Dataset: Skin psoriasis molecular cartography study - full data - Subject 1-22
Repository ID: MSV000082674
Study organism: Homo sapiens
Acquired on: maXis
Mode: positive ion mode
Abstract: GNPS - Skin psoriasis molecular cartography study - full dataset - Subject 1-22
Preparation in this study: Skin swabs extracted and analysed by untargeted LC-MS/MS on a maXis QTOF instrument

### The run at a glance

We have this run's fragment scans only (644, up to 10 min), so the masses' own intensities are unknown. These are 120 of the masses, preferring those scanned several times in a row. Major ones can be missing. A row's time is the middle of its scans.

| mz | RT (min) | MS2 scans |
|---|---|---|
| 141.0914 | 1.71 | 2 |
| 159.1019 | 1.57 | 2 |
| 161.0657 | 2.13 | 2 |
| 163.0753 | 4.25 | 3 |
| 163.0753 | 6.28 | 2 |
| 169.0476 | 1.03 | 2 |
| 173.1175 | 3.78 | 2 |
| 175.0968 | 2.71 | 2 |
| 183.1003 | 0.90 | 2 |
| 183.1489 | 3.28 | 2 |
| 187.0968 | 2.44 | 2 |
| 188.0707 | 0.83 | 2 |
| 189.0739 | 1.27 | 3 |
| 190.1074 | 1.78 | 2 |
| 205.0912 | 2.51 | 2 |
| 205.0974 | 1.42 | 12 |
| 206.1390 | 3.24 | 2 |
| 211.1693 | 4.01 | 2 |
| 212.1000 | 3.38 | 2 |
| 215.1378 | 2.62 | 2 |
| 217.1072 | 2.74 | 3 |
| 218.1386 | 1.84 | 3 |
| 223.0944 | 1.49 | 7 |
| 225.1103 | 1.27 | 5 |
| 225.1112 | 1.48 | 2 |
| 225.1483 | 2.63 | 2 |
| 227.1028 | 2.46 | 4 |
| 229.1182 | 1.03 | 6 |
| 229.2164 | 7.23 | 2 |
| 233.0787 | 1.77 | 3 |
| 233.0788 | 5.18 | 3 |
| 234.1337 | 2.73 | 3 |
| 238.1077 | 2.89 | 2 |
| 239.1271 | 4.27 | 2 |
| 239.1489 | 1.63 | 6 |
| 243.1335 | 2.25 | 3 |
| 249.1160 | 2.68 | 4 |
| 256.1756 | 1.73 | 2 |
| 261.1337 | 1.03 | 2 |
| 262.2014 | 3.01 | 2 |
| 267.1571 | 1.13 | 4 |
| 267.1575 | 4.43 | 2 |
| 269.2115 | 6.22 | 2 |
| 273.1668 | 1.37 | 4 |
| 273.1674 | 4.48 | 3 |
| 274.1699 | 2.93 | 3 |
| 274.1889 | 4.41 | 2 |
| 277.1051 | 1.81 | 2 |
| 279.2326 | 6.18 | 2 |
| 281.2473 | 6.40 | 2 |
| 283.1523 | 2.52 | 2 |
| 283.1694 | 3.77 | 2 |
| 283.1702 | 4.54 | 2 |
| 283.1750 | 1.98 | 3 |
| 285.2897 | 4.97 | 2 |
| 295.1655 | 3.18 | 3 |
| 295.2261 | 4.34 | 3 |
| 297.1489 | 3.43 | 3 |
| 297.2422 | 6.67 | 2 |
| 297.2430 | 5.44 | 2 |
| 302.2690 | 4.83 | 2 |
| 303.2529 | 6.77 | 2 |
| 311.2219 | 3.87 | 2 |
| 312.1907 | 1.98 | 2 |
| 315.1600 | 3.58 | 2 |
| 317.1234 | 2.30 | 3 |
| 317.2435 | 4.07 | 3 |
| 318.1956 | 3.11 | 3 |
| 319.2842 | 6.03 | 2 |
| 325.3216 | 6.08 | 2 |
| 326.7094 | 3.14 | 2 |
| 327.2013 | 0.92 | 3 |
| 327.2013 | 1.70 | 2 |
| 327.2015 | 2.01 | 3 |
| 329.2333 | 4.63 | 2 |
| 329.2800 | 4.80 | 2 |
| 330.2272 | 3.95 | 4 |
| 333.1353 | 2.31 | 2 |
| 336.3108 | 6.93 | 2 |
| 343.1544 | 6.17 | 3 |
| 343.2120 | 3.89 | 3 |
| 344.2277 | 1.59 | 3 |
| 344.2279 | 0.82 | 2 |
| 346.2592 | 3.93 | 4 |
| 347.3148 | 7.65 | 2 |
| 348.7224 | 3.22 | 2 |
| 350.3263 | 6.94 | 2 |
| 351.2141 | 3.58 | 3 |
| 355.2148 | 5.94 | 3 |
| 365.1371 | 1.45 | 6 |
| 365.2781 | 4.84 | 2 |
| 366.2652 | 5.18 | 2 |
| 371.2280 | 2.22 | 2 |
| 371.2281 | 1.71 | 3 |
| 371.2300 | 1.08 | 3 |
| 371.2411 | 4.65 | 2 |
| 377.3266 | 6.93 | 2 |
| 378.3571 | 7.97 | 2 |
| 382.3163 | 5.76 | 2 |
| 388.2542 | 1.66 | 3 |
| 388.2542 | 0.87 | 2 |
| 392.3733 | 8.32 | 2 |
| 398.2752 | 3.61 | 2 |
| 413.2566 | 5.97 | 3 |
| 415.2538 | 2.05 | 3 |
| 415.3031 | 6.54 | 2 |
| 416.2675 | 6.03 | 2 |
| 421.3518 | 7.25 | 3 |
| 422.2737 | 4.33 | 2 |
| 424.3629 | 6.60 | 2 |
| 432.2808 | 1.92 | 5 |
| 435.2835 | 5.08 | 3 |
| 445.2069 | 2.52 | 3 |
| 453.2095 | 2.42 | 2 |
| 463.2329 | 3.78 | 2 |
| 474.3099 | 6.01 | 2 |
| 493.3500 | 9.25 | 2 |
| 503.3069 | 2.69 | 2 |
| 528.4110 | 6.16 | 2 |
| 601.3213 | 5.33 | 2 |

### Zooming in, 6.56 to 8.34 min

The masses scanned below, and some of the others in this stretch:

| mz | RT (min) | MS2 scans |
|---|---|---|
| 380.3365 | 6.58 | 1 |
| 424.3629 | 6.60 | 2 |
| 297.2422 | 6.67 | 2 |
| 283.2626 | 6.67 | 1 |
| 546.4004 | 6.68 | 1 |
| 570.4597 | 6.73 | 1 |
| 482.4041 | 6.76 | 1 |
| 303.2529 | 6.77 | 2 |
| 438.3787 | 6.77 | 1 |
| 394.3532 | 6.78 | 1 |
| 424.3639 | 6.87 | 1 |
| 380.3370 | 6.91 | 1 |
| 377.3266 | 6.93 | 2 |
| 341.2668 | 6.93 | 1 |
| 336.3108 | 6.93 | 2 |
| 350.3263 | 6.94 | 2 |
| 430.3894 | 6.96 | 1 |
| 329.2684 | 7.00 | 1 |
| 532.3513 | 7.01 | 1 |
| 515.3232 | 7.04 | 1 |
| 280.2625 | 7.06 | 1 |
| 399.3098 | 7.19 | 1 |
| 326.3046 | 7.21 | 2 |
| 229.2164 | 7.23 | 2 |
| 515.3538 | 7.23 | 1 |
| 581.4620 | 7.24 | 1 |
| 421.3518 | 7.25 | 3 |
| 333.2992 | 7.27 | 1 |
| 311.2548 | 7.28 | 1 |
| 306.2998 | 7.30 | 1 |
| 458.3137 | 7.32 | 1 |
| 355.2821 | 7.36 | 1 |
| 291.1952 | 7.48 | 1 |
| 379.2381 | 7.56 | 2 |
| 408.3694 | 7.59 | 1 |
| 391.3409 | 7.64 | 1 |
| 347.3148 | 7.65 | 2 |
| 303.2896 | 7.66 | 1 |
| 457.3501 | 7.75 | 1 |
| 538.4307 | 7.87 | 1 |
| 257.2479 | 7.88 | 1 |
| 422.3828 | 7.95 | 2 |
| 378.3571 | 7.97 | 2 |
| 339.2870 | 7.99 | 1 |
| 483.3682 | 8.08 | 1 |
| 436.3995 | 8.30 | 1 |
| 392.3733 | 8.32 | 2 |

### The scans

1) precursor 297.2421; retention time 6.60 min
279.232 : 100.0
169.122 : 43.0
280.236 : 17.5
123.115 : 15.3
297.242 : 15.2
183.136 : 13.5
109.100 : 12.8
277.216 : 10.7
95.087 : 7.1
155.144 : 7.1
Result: Peaks explained: 279.232 C18H31O2+, 169.122 C10H17O2+. The ion is C18H33O3+. (p = 1.00)

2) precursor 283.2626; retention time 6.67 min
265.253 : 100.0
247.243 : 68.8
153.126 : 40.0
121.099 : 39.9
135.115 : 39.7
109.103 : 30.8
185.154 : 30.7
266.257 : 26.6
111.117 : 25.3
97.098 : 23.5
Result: Assigned product ions: 265.253 C18H33O+, 247.243 C18H31+, 185.154 C11H21O2+. The ion is C18H35O2+.

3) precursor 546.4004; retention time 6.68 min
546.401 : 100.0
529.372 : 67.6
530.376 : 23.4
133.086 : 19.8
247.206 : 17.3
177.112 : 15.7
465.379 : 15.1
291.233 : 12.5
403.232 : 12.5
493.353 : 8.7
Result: Fragments: 529.372 C29H53O8+, 493.353 C29H49O6+, 465.379 C25H53O7+, 403.232 C20H35O8+, 291.233 C19H31O2+, 247.206 C17H27O+. Ion formula probably C29H56NO8+. (p = 0.65).
Candidates for C29H52O8 [M+NH4]+, with the chance of each:
- CCCCCCCCCc1ccc(OCCOCCOCCOCCOCCOCCOCCO)cc1 38%
- CCCCCCCCCc1ccccc1OCCOCCOCCOCCOCCOCCOCCO 3%
- not listed 59%

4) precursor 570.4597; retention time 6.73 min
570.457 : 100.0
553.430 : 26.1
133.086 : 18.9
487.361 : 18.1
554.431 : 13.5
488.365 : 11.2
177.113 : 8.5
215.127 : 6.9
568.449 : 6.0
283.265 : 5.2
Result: C29H64NO9+; most likely C29H60O9 as [M+NH4]+. No structure assigned. A better scan would help confirm this. (p = 0.73).
Candidates for C29H60O9 [M+NH4]+, with the chance of each:
- CCCCCCCCCCCCCOCCOCCOCCOCCOCCOCCOCCOCCO 24%
- CC(C)CCCCCCCCCCOCCOCCOCCOCCOCCOCCOCCOCCO 5%
- not listed 71%

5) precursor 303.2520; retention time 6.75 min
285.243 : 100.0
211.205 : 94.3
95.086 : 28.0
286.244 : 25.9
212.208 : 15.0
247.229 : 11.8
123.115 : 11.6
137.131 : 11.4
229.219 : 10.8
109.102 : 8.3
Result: Fragment formulas: 285.243 C17H33O3+, 211.205 C14H27O+. [M+H]+ of MG 14:0, C17H34O4; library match, given at the level the spectrum supports. The spectrum gives chain length, not branching or attachment site.

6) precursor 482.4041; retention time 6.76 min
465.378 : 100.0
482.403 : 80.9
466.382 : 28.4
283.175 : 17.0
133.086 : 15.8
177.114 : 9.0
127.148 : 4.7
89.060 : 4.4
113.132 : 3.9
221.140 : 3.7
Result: Fragment formulas: 465.378 C25H53O7+, 283.175 C12H27O7+. C25H56NO7+; most likely C25H52O7 as [M+NH4]+. No structure assigned. (p = 0.88). Class: Organooxygen compounds.
Candidates for C25H52O7 [M+NH4]+, with the chance of each:
- CCCCCCCCCCCCCOCCOCCOCCOCCOCCOCCO 33%
- CC(C)CCCCCCCCCCOCCOCCOCCOCCOCCOCCO 15%
- not listed 52%

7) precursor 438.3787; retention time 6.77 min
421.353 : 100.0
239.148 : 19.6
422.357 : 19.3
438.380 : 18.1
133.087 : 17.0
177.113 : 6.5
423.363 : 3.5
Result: Fragments: 421.353 C23H49O6+, 239.148 C10H23O6+. C23H52NO6+; most likely C23H48O6 as [M+NH4]+. No structure assigned. (p = 0.97).
Candidates for C23H48O6 [M+NH4]+, with the chance of each:
- 2-[2-[2-[2-(2-tridecoxyethoxy)ethoxy]ethoxy]ethoxy]ethanol, CCCCCCCCCCCCCOCCOCCOCCOCCOCCO 37%
- CCCCCCCCCCC(C)COCCOCCOCCOCCOCCO (in silico) 3%
- not listed 60%

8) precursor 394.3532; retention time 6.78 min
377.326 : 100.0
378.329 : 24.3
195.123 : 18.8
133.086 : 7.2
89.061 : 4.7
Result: Fragment formulas: 377.326 C21H45O5+, 195.123 C8H19O5+. C21H48NO5+; most likely C21H44O5 as [M+NH4]+. No structure assigned. (p = 0.90).
Candidates for C21H44O5 [M+NH4]+, with the chance of each:
- 2-[2-[2-(2-tridecoxyethoxy)ethoxy]ethoxy]ethanol, CCCCCCCCCCCCCOCCOCCOCCOCCO 25%
- 2-[2-[2-[2-(11-methyldodecoxy)ethoxy]ethoxy]ethoxy]ethanol, CC(C)CCCCCCCCCCOCCOCCOCCOCCO 3%
- not listed 72%

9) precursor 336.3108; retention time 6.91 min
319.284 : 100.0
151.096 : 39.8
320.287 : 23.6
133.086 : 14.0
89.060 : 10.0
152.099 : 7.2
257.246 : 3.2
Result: Assigned product ions: 319.284 C18H39O4+, 151.096 C6H15O4+. [M+NH4]+ of C18H38O4; probably Triethylene Glycol Monododecyl Ether, CCCCCCCCCCCCOCCOCCOCCO or a near isomer. (p = 0.81)

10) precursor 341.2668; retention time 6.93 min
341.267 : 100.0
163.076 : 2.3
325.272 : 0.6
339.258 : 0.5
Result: Appears at about the same time as scan 9, and together they fit one molecule, C18H38O4, as [M+NH4]+ there and [M+Na]+ here. So this ion is probably C18H38NaO4+.

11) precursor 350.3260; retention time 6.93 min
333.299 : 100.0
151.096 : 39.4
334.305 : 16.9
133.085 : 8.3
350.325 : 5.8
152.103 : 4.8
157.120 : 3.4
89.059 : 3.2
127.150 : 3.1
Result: Peaks explained: 333.299 C19H41O4+, 151.096 C6H15O4+. C19H44NO4+; most likely C19H40O4 as [M+NH4]+. No structure assigned. (p = 0.98). Class: Organooxygen compounds.
Candidates for C19H40O4 [M+NH4]+, with the chance of each:
- 2-[2-(2-tridecoxyethoxy)ethoxy]ethanol, CCCCCCCCCCCCCOCCOCCOCCO 50%
- 2-[2-[2-(11-methyldodecoxy)ethoxy]ethoxy]ethanol, CC(C)CCCCCCCCCCOCCOCCOCCO 8%
- not listed 42%

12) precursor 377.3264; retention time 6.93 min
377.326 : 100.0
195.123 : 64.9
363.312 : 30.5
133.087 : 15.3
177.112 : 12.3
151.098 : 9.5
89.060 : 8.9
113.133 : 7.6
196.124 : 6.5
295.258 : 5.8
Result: C21H45O5+; most likely C21H44O5 as [M+H]+. No structure assigned. (p = 0.85). Class: Organooxygen compounds.
Candidates for C21H44O5 [M+H]+, with the chance of each:
- 2-[2-[2-(2-tridecoxyethoxy)ethoxy]ethoxy]ethanol, CCCCCCCCCCCCCOCCOCCOCCOCCO 24%
- not listed 76%

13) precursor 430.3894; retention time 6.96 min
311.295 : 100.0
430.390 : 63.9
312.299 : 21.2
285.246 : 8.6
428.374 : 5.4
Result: [M]+ of C25H52NO4; a weak lead is bis(2-hydroxyethyl)-methyl-(2-octadecanoyloxyethyl)azanium, CCCCCCCCCCCCCCCCCC(=O)OCC[N+](C)(CCO)CCO or something close to it. (p = 0.61)

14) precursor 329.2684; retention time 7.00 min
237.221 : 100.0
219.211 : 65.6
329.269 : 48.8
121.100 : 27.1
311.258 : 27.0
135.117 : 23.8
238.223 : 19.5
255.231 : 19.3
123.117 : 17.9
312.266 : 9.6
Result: Assigned ions: 311.258 C19H35O3+, 237.221 C16H29O+, 219.211 C16H27+, 121.100 C9H13+. Probably MG 16:1, C19H36O4, as [M+H]+. (p = 0.77)

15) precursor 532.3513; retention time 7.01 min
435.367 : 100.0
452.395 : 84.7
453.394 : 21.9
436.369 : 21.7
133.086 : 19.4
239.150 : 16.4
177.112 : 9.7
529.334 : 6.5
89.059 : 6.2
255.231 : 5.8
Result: Assigned product ions: 435.367 C24H51O6+, 239.150 C10H23O6+, 177.112 C8H17O4+, 133.086 C6H13O3+. [M+NH4]+ of C24H50O9S; a weak lead is CCCCCCCCCCCCCCOCCOCCOCCOCCOCCOS(=O)(=O)O or something close to it. (p = 0.52)

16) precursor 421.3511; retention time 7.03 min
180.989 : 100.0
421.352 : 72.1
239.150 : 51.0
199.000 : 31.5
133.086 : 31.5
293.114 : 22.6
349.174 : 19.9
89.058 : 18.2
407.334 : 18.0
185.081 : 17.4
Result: C23H49O6+; most likely C23H48O6 as [M+H]+. No structure assigned. Some main peaks are unassigned, so the spectrum may be mixed.

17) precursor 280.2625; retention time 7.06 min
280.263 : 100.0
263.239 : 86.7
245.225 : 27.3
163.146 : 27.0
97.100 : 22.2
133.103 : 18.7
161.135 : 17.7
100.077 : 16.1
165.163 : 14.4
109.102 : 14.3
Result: Assigned ions: 263.239 C18H31O+, 245.225 C18H29+, 97.100 C7H13+. The ion is C18H34NO+. (p = 0.94)

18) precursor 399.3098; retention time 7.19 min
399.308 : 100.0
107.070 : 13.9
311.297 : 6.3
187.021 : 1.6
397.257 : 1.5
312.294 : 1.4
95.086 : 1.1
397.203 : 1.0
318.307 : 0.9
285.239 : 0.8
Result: Ion formula probably C21H44NaO5+. Another ion of the same compound would help confirm this. (p = 0.68)

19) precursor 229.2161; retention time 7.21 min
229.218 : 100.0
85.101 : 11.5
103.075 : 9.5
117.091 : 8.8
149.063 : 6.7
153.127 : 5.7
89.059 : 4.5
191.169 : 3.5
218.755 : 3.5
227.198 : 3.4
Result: Peaks explained: 103.075 C5H11O2+, 85.101 C6H13+. C14H29O2+; most likely C14H28O2 as [M+H]+. No structure assigned.

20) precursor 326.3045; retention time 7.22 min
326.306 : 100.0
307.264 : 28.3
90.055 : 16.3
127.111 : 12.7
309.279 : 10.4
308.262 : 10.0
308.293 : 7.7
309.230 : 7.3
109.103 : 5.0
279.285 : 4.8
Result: Peaks explained: 309.279 C20H37O2+, 127.111 C8H15O+. The ion is C20H40NO2+.

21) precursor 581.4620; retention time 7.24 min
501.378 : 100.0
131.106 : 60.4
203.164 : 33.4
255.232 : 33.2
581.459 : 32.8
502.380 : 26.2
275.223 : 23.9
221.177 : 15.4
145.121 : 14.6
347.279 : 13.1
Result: Peaks explained: 501.378 C28H53O7+, 255.232 C16H31O2+, 203.164 C11H23O3+, 131.106 C7H15O2+. Ion formula probably C31H65O9+. (p = 0.55)

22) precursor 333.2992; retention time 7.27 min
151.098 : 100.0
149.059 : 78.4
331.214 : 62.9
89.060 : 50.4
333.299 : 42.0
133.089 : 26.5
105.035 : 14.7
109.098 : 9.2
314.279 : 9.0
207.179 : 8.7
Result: C19H41O4+; most likely C19H40O4 as [M+H]+. No structure assigned.

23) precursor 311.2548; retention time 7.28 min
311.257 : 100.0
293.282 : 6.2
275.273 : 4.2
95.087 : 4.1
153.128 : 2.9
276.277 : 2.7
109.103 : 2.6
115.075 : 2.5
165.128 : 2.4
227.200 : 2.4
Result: The ion is C17H36NaO3+. Another ion of the same compound would help confirm this.

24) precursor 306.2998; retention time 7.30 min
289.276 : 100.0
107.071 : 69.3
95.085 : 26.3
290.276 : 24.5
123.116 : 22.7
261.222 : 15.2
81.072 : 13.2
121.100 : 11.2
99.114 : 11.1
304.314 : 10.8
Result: Assigned ions: 289.276 C17H37O3+, 123.116 C9H15+, 107.071 C4H11O3+, 95.085 C7H11+. Ion formula probably C17H40NO3+. (p = 0.61)

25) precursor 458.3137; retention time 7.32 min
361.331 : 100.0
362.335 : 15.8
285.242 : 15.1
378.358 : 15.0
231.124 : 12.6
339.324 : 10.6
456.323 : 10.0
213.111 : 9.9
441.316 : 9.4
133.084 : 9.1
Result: [M+NH4]+ of C21H44O7S; a weak lead is 2-[2-(2-pentadecoxyethoxy)ethoxy]ethyl hydrogen sulfate, CCCCCCCCCCCCCCCOCCOCCOCCOS(=O)(=O)O or something close to it. A better scan would help confirm this. (p = 0.58)

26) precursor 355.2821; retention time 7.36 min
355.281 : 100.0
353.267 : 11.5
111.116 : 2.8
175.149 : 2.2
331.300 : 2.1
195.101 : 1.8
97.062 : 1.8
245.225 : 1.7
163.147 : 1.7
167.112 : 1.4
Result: Ion formula probably C19H40NaO4+. Another ion of the same compound would help confirm this.

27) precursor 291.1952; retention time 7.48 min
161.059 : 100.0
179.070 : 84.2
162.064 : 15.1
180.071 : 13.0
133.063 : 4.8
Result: Assigned ions: 179.070 C10H11O3+, 161.059 C10H9O2+. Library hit: Octinoxate; C18H26O3; [M+H]+; COc1ccc(C=CC(=O)OCC(CC)CCCC)cc1. A positional isomer or stereoisomer could give the same spectrum.

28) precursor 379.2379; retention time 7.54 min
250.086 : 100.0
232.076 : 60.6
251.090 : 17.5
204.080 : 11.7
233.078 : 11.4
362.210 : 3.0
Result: Fragments: 250.086 C16H12NO2+, 204.080 C15H10N+. Octocrylene, CCCCC(CC)COC(=O)C(C#N)=C(c1ccccc1)c1ccccc1; C24H27NO2, [M+NH4]+. No standard was run. (p = 0.92).
Candidates for C24H27NO2 [M+NH4]+, with the chance of each:
- Octocrylene, CCCCC(CC)COC(=O)C(C#N)=C(c1ccccc1)c1ccccc1 92%
- not listed 8%

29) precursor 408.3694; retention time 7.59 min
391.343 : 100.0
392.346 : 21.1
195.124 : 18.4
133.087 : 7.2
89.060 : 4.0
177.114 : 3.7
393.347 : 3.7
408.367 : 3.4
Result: Assigned ions: 391.343 C22H47O5+, 195.124 C8H19O5+. [M+NH4]+ of C22H46O5; a weak lead is 2-[2-[2-(2-tetradecoxyethoxy)ethoxy]ethoxy]ethanol, CCCCCCCCCCCCCCOCCOCCOCCOCCO or something close to it. (p = 0.62)

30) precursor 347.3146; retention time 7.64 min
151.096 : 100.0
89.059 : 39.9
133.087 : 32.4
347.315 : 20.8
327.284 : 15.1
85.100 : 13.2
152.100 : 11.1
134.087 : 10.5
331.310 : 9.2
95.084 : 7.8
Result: C20H43O4+; most likely C20H42O4 as [M+H]+. No structure assigned. A better scan would help confirm this. (p = 0.89).
Candidates for C20H42O4 [M+H]+, with the chance of each:
- 2-[2-(2-tetradecoxyethoxy)ethoxy]ethanol, CCCCCCCCCCCCCCOCCOCCOCCO 31%
- 1-[2-[2-(2-hexoxyethoxy)ethoxy]ethoxy]octane, CCCCCCCCOCCOCCOCCOCCCCCC 3%
- 2-[2-(2-tetradecan-7-yloxyethoxy)ethoxy]ethanol, CCCCCCCC(CCCCCC)OCCOCCOCCO 3%
- 1-[2-[2-(2-heptoxyethoxy)ethoxy]ethoxy]heptane, CCCCCCCOCCOCCOCCOCCCCCCC 3%
- not listed 60%

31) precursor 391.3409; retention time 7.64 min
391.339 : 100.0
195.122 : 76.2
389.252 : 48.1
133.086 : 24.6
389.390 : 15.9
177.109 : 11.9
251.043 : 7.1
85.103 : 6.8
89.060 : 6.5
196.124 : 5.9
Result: Comes out with scan 29, and the two masses fit one molecule, C22H46O5, as [M+NH4]+ there and [M+H]+ here. The ion is then C22H47O5+.
Candidates for C22H46O5 [M+H]+, with the chance of each:
- 2-[2-[2-(2-tetradecoxyethoxy)ethoxy]ethoxy]ethanol, CCCCCCCCCCCCCCOCCOCCOCCOCCO 38%
- 2-[2-[2-(2-tetradecan-6-yloxyethoxy)ethoxy]ethoxy]ethanol, CCCCCCCCC(CCCCC)OCCOCCOCCOCCO 7%
- 1-[2-[2-[2-(2-hexoxyethoxy)ethoxy]ethoxy]ethoxy]octane, CCCCCCCCOCCOCCOCCOCCOCCCCCC 6%
- 2-[2-[2-(2-tetradecan-7-yloxyethoxy)ethoxy]ethoxy]ethanol, CCCCCCCC(CCCCCC)OCCOCCOCCOCCO 4%
- 1-[2-[2-[2-(2-heptoxyethoxy)ethoxy]ethoxy]ethoxy]heptane, CCCCCCCOCCOCCOCCOCCOCCCCCCC 4%
- not listed 41%

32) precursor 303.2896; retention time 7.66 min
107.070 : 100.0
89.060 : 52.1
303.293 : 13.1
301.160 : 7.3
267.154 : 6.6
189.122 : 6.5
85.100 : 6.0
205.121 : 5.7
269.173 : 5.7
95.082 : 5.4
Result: C18H39O3+; most likely C18H38O3 as [M+H]+. No structure assigned. A better scan would help confirm this. (p = 0.87).
Candidates for C18H38O3 [M+H]+, with the chance of each:
- 2-(2-tetradecoxyethoxy)ethanol, CCCCCCCCCCCCCCOCCOCCO 41%
- not listed 59%

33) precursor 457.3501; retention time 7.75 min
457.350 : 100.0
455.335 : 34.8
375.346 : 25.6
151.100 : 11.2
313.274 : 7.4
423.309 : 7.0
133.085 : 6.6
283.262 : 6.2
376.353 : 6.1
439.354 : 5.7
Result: Not annotated.

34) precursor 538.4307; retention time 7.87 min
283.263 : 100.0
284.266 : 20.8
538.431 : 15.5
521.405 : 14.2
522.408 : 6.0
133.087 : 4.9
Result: Assigned ions: 521.405 C28H57O8+, 283.263 C18H35O2+. [M+NH4]+ of C28H56O8; probably CCCCCCCCCCCCCCCC(=O)OCCOCCOCCOCCOCCOCCO or a near isomer. (p = 0.71) Class: Fatty Acyls.

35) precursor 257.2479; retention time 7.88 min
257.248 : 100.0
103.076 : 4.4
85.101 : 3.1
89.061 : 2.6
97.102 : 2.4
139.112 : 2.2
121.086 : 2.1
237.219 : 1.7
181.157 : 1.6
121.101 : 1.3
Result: Assigned product ions: 139.112 C9H15O+, 103.076 C5H11O2+, 97.102 C7H13+, 85.101 C6H13+. The ion is C16H33O2+. (p = 1.00). Class: Fatty Acyls.
Candidates for C16H32O2 [M+H]+, with the chance of each:
- Methyl pentadecanoate, CCCCCCCCCCCCCCC(=O)OC 25%
- Ethyl myristate, CCCCCCCCCCCCCC(=O)OCC 5%
- not listed 70%

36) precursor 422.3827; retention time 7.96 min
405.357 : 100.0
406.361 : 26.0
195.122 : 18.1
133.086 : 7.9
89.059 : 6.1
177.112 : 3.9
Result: Fragments: 405.357 C23H49O5+, 195.122 C8H19O5+. [M+NH4]+ of C23H48O5; a weak lead is 2-[2-[2-(2-pentadecoxyethoxy)ethoxy]ethoxy]ethanol, CCCCCCCCCCCCCCCOCCOCCOCCOCCO or something close to it. (p = 0.65) Class: Organooxygen compounds.

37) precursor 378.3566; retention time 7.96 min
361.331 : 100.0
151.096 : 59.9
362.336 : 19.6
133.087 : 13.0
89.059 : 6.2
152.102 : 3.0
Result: Assigned ions: 361.331 C21H45O4+, 151.096 C6H15O4+. [M+NH4]+ of C21H44O4; a weak lead is 2-[2-(2-pentadecoxyethoxy)ethoxy]ethanol, CCCCCCCCCCCCCCCOCCOCCOCCO or something close to it. (p = 0.62) Class: Organooxygen compounds.

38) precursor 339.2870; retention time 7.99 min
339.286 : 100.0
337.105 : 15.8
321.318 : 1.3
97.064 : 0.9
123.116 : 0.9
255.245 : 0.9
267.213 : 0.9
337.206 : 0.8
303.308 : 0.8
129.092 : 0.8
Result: The ion is C19H40NaO3+. Another ion of the same compound would help confirm this.

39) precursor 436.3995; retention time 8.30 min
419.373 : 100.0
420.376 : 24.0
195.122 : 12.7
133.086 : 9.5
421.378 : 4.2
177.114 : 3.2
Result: Assigned ions: 419.373 C24H51O5+, 195.122 C8H19O5+. C24H54NO5+; most likely C24H50O5 as [M+NH4]+. No structure assigned. (p = 0.99).
Candidates for C24H50O5 [M+NH4]+, with the chance of each:
- 2-[2-[2-(2-hexadecoxyethoxy)ethoxy]ethoxy]ethanol, CCCCCCCCCCCCCCCCOCCOCCOCCOCCO 50%
- not listed 50%

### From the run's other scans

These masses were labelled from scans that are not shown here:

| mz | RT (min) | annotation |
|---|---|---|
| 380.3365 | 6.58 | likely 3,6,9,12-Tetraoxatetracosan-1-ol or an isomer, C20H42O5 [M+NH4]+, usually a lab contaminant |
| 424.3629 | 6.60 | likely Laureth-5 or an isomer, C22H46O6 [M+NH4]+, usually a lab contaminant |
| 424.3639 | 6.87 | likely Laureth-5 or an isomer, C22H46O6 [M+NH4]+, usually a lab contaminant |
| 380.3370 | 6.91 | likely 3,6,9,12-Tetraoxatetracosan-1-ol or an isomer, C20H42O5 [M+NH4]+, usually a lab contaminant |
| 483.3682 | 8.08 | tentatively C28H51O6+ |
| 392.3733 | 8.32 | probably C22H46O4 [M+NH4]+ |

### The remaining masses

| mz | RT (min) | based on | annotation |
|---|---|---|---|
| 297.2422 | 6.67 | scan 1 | C18H33O3+ |
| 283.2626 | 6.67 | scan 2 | probably C18H35O2+ |
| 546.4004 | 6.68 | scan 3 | tentatively C29H56NO8+ |
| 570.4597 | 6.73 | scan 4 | probably C29H60O9 [M+NH4]+ |
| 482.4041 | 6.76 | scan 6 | probably C25H52O7 [M+NH4]+ |
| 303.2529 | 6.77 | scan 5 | putatively MG 14:0, C17H34O4 [M+H]+ |
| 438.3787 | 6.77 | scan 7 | probably C23H48O6 [M+NH4]+ |
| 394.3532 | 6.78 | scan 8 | probably C21H44O5 [M+NH4]+ |
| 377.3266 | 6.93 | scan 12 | probably C21H44O5 [M+H]+ |
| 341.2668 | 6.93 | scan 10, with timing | probably [M+Na]+ of the molecule that gives 336.3108 (likely Triethylene Glycol Monododecyl Ether or an isomer), usually a lab contaminant |
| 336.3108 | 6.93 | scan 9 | likely Triethylene Glycol Monododecyl Ether or an isomer, C18H38O4 [M+NH4]+, usually a lab contaminant |
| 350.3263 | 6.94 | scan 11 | probably C19H40O4 [M+NH4]+ |
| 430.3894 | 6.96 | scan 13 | tentatively bis(2-hydroxyethyl)-methyl-(2-octadecanoyloxyethyl)azanium or an isomer, C25H52NO4 [M]+, usually a lab contaminant |
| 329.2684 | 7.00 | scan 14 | likely MG 16:1, C19H36O4 [M+H]+ |
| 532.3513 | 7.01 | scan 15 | tentatively CCCCCCCCCCCCCCOCCOCCOCCOCCOCCOS(=O)(=O)O or an isomer, C24H50O9S [M+NH4]+, usually a lab contaminant |
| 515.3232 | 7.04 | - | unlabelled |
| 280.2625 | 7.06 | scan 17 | C18H34NO+ |
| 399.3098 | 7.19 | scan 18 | tentatively C21H44NaO5+ |
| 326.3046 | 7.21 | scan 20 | probably C20H40NO2+ |
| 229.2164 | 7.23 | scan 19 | probably C14H28O2 [M+H]+ |
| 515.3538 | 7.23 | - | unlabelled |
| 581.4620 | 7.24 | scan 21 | tentatively C31H65O9+ |
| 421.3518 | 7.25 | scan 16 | probably C23H48O6 [M+H]+ (the spectrum may be mixed) |
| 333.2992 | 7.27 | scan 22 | probably C19H40O4 [M+H]+ |
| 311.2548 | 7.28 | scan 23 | probably C17H36NaO3+ |
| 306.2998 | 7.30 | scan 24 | tentatively C17H40NO3+ |
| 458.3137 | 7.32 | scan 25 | tentatively 2-[2-(2-pentadecoxyethoxy)ethoxy]ethyl hydrogen sulfate or an isomer, C21H44O7S [M+NH4]+, usually a lab contaminant |
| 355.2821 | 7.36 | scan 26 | tentatively C19H40NaO4+ |
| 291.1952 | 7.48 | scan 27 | putatively Octinoxate, C18H26O3 [M+H]+, usually a lab contaminant |
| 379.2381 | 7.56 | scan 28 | Octocrylene, C24H27NO2 [M+NH4]+, usually a lab contaminant |
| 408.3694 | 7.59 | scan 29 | tentatively 2-[2-[2-(2-tetradecoxyethoxy)ethoxy]ethoxy]ethanol or an isomer, C22H46O5 [M+NH4]+, usually a lab contaminant |
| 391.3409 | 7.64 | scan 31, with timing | probably [M+H]+ of the molecule that gives 408.3694 (C22H46O5), usually a lab contaminant |
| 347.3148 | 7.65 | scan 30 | probably C20H42O4 [M+H]+ |
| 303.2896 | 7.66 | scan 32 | probably C18H38O3 [M+H]+ |
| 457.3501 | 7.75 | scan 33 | unlabelled |
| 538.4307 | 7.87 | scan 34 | likely CCCCCCCCCCCCCCCC(=O)OCCOCCOCCOCCOCCOCCO or an isomer, C28H56O8 [M+NH4]+, usually a lab contaminant |
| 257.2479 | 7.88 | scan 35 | C16H33O2+ |
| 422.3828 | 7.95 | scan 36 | tentatively 2-[2-[2-(2-pentadecoxyethoxy)ethoxy]ethoxy]ethanol or an isomer, C23H48O5 [M+NH4]+, usually a lab contaminant |
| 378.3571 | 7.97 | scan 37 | tentatively 2-[2-(2-pentadecoxyethoxy)ethoxy]ethanol or an isomer, C21H44O4 [M+NH4]+, usually a lab contaminant |
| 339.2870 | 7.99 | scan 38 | probably C19H40NaO3+ |
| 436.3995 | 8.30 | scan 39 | probably C24H50O5 [M+NH4]+ |

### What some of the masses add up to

- At 6.93 min, 2 masses probably come from one molecule, likely Triethylene Glycol Monododecyl Ether or an isomer (C18H38O4), usually a lab contaminant: 336.3108 [M+NH4]+ and 341.2668 [M+Na]+.
- At 7.59 min, 2 masses probably come from one molecule, tentatively 2-[2-[2-(2-tetradecoxyethoxy)ethoxy]ethoxy]ethanol or an isomer (C22H46O5), usually a lab contaminant: 408.3694 [M+NH4]+ and 391.3409 [M+H]+.